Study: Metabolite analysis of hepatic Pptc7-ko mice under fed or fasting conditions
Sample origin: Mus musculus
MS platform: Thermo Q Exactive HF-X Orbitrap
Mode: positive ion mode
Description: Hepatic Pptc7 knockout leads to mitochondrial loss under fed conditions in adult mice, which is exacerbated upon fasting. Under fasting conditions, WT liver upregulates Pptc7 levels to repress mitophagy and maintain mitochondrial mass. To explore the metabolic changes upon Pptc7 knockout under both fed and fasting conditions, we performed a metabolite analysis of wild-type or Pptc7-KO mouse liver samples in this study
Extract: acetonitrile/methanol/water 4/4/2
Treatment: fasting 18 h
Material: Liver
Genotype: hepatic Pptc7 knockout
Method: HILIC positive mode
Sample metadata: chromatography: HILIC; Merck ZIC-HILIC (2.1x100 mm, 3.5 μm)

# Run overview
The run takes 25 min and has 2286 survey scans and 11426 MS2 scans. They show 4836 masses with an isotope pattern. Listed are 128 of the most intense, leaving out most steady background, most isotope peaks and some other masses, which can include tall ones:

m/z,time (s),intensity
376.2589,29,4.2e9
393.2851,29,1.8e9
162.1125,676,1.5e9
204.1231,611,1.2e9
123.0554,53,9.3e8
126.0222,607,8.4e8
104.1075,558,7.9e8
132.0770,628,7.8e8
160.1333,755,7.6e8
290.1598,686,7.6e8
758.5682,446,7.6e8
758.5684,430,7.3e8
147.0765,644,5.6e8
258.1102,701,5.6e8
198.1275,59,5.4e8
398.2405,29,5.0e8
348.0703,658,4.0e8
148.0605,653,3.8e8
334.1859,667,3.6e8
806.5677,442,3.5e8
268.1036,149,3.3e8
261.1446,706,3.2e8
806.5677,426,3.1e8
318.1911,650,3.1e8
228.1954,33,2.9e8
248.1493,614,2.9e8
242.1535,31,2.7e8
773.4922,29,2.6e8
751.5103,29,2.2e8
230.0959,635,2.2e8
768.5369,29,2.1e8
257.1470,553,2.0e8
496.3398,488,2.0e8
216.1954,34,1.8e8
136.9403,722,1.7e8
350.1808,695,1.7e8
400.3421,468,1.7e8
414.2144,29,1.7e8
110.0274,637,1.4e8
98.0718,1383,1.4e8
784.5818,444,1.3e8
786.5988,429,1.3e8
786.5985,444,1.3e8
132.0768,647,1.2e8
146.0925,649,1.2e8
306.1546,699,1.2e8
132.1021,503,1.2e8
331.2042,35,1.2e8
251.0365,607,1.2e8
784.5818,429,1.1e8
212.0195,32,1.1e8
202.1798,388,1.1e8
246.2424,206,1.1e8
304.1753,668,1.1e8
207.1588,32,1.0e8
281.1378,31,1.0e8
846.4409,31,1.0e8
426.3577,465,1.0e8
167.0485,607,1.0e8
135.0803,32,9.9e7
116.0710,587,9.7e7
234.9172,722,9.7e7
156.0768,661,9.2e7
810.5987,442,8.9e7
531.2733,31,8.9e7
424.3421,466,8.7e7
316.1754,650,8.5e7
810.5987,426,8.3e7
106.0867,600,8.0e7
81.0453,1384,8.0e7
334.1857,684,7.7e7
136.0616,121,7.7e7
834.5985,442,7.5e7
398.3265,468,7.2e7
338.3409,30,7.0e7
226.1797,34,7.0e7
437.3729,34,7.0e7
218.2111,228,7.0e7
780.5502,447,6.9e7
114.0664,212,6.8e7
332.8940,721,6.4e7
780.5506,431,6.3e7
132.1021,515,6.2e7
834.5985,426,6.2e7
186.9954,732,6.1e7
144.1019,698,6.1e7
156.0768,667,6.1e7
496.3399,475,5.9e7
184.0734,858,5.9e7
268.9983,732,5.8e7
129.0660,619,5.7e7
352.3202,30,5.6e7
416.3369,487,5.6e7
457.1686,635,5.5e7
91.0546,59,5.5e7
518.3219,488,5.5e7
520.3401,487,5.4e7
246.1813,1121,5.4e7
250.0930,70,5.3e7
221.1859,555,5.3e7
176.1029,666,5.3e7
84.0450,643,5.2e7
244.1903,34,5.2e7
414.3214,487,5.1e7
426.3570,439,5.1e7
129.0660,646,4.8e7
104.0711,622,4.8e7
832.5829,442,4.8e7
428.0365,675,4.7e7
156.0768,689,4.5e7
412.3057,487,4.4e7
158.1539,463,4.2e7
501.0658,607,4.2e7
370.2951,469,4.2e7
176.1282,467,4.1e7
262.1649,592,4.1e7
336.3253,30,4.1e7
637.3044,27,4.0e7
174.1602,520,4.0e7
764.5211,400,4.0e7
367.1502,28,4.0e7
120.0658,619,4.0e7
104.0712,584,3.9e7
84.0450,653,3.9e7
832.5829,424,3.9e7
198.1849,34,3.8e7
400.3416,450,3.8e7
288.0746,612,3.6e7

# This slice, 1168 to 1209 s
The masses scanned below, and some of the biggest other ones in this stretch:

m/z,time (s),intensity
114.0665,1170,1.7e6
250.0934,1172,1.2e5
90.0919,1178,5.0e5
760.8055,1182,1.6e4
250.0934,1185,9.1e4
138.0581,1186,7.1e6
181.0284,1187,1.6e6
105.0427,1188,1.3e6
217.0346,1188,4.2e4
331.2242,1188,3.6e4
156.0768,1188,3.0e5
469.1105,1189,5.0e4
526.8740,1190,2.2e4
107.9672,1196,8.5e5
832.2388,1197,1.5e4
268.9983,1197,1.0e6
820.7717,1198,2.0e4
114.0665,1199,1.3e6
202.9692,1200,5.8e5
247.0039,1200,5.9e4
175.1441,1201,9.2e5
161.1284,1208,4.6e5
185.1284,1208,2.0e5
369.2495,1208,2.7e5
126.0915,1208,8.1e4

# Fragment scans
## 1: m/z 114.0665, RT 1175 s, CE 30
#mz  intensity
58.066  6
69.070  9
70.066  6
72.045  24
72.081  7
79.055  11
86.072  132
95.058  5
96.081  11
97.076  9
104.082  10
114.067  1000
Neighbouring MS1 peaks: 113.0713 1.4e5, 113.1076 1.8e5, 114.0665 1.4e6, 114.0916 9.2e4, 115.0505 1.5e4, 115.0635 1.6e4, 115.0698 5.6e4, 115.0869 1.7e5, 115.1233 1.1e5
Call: Tentatively Creatinine, CN1CC(=O)NC1=N or a related isomer (C4H7N3O, [M+H]+). (p = 0.54). Likely class: Carboxylic acids and derivatives.
Structure candidates, most likely first:
Creatinine, CN1CC(=O)NC1=N as [M+H]+ (38%)
Creatine, CN(CC(=O)O)C(=N)N as [M+H-H2O]+ (7%)
other (55%)
Peaks:
58.066 C3H8N+ (loss of CN2O)
72.045 C3H6NO+ (loss of CH2N2)
86.072 C3H8N3+ (loss of CO)
114.067 C4H8N3O+ (precursor)

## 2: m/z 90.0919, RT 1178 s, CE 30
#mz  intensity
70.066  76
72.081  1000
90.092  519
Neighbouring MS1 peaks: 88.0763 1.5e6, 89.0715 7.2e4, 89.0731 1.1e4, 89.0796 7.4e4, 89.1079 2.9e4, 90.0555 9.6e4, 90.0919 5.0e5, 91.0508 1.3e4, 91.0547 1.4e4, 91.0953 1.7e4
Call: Likely formula C4H11NO ([M+H]+, ion C4H12NO+). (p = 0.82).
Structure candidates for C4H11NO [M+H]+, most likely first:
Dimethylethanolamine, CN(C)CCO (48%)
2-(ethylamino)ethanol, CCNCCO (4%)
other (48%)
Peaks:
72.081 C4H10N+ (loss of H2O)
90.092 C4H12NO+ (precursor)

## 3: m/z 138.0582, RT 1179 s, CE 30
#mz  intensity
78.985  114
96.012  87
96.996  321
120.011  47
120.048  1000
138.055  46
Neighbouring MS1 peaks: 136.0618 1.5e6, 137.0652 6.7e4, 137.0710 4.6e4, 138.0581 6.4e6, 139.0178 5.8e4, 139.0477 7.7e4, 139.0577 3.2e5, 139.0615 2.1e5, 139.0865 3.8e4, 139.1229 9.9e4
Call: Mass differences fit H2O to 120.048, C3H9N to 78.985.

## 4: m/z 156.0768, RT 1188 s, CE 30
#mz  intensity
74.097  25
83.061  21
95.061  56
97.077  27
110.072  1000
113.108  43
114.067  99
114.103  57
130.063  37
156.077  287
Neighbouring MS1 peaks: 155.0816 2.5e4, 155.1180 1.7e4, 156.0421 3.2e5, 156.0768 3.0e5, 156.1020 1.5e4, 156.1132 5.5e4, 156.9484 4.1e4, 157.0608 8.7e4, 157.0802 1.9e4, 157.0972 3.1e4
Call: [M+H]+ of C6H9N3O2, probably histidine, NC(Cc1c[nH]cn1)C(=O)O. (p = 0.89) Likely class: Carboxylic acids and derivatives. The spectrum may be mixed.
Structure candidates for C6H9N3O2 [M+H]+, most likely first:
histidine, NC(Cc1c[nH]cn1)C(=O)O (89%)
other (11%)
Peaks:
95.061 C5H7N2+ (loss of CH3NO2)
110.072 C5H8N3+ histidine immonium
114.067 C4H8N3O+ (loss of C2H2O)
156.077 C6H10N3O2+ (precursor)

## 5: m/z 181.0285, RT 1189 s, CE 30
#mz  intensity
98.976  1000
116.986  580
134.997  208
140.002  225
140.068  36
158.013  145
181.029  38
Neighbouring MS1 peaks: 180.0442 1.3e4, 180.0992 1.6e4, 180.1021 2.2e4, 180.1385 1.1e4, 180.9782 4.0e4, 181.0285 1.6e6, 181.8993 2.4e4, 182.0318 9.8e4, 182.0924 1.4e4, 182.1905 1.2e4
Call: Reads as calcium adduct ion (CaC6H9N2O2+). (p = 0.89)

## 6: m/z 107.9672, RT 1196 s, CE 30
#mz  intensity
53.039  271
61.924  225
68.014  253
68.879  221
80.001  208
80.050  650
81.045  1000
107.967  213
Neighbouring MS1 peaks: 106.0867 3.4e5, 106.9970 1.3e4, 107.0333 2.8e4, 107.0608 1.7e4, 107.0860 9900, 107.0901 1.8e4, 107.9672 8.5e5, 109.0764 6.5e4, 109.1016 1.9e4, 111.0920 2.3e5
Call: No annotation.

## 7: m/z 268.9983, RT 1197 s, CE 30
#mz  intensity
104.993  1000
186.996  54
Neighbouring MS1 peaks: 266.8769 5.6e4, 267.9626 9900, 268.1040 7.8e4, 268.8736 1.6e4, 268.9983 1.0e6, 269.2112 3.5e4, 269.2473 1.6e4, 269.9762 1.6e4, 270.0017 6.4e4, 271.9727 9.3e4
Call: Reads as salt cluster ion (C6H9O6Na4+). (p = 0.97)

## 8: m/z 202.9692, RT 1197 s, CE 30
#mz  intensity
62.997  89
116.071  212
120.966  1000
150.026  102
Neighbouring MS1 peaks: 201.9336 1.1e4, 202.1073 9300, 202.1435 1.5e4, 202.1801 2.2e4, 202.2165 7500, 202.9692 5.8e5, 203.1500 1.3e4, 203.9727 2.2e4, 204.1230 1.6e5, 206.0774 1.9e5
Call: Reads as salt cluster ion (C2H6O6PNa2+). This scan alone may not settle the call. (p = 0.94)

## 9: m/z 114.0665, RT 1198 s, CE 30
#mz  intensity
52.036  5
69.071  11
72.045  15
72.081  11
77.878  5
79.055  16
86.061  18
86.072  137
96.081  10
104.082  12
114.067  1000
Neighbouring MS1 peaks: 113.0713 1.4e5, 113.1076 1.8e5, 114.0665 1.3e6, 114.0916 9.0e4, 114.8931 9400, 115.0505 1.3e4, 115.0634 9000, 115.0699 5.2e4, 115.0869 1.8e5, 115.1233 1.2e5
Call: Tentatively Creatinine, CN1CC(=O)NC1=N or a related isomer (C4H7N3O, [M+H]+). (p = 0.53). Likely class: Carboxylic acids and derivatives.
Structure candidates, most likely first:
Creatinine, CN1CC(=O)NC1=N as [M+H]+ (38%)
Creatine, CN(CC(=O)O)C(=N)N as [M+H-H2O]+ (7%)
other (55%)
Peaks:
72.045 C3H6NO+ (loss of CH2N2)
86.072 C3H8N3+ (loss of CO)
114.067 C4H8N3O+ (precursor)

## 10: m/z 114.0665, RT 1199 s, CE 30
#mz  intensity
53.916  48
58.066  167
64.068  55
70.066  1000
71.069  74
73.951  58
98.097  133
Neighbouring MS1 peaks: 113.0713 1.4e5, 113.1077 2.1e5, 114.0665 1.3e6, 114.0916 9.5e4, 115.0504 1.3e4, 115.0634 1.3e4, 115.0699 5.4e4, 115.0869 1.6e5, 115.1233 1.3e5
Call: Likely formula C4H7N3O ([M+H]+, ion C4H8N3O+).

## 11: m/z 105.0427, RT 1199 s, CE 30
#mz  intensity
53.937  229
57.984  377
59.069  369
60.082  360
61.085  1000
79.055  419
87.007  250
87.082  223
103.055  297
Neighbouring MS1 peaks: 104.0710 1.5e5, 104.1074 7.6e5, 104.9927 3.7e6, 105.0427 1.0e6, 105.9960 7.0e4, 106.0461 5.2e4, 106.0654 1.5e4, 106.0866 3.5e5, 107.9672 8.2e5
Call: No annotation. The spectrum may be mixed.

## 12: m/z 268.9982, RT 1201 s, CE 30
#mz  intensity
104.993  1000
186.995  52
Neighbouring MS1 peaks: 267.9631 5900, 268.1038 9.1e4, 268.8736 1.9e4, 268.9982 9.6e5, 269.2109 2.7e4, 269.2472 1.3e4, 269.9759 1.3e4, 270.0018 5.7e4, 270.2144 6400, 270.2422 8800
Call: Reads as salt cluster ion (C6H9O6Na4+). (p = 0.97)

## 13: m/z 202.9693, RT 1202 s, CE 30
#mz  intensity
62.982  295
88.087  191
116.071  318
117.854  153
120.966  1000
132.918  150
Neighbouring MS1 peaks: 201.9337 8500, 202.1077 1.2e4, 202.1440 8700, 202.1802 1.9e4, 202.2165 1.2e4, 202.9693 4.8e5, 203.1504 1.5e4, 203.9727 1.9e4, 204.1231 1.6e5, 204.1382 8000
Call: Reads as salt cluster ion (C2H6O6PNa2+). (p = 0.95)

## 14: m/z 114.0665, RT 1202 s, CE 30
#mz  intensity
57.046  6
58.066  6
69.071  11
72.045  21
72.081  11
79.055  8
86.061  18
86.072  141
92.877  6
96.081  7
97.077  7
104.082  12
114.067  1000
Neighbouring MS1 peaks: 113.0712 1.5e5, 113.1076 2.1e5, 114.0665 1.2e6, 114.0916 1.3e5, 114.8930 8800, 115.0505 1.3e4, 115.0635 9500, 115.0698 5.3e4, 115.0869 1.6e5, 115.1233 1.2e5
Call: Tentatively Creatinine, CN1CC(=O)NC1=N or a related isomer (C4H7N3O, [M+H]+). (p = 0.53). Likely class: Carboxylic acids and derivatives.
Structure candidates, most likely first:
Creatinine, CN1CC(=O)NC1=N as [M+H]+ (38%)
Creatine, CN(CC(=O)O)C(=N)N as [M+H-H2O]+ (7%)
other (55%)
Peaks:
57.046 C2H5N2+ (loss of C2H3NO)
58.066 C3H8N+ (loss of CN2O)
72.045 C3H6NO+ (loss of CH2N2)
86.072 C3H8N3+ (loss of CO)
114.067 C4H8N3O+ (precursor)

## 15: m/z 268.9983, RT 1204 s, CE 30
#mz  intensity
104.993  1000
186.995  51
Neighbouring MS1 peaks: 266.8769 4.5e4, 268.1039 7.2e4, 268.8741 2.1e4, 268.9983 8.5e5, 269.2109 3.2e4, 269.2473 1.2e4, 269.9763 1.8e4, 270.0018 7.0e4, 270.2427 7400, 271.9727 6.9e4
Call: Reads as salt cluster ion (C6H9O6Na4+). (p = 0.97)

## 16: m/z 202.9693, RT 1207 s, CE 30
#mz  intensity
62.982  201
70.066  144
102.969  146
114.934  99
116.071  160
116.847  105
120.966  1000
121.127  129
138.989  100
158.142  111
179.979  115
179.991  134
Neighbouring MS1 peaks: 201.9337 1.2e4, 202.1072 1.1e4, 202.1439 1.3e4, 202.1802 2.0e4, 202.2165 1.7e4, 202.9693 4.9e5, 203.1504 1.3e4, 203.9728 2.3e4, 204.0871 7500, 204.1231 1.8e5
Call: Reads as salt cluster ion (C2H6O6PNa2+). (p = 0.95)

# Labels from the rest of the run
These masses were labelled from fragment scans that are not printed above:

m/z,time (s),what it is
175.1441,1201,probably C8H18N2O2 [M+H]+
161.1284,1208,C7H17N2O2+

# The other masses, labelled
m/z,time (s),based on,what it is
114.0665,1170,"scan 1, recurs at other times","tentatively Creatinine or an isomer, C4H7N3O [M+H]+ (perhaps background, or a peak's tail)"
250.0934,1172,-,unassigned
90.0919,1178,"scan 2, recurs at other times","probably C4H11NO [M+H]+ (perhaps background, or a peak's tail)"
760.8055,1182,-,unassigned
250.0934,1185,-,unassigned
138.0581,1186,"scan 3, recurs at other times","unassigned (perhaps background, or a peak's tail)"
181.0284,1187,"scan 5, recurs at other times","probably a calcium adduct ion (perhaps background, or a peak's tail)"
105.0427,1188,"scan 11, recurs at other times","unassigned (perhaps background, or a peak's tail)"
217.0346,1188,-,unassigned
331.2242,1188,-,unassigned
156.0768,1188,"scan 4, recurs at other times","likely histidine, C6H9N3O2 [M+H]+ (the spectrum may be mixed) (perhaps background, or a peak's tail)"
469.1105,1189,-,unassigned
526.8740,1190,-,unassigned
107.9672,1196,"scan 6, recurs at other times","unassigned (perhaps background, or a peak's tail)"
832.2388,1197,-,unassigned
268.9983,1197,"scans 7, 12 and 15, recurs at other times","probably a salt cluster ion (perhaps background, or a peak's tail)"
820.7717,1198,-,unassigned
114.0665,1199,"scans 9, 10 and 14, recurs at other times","tentatively Creatinine or an isomer, C4H7N3O [M+H]+ (perhaps background, or a peak's tail)"
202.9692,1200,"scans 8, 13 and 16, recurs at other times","probably a salt cluster ion (perhaps background, or a peak's tail)"
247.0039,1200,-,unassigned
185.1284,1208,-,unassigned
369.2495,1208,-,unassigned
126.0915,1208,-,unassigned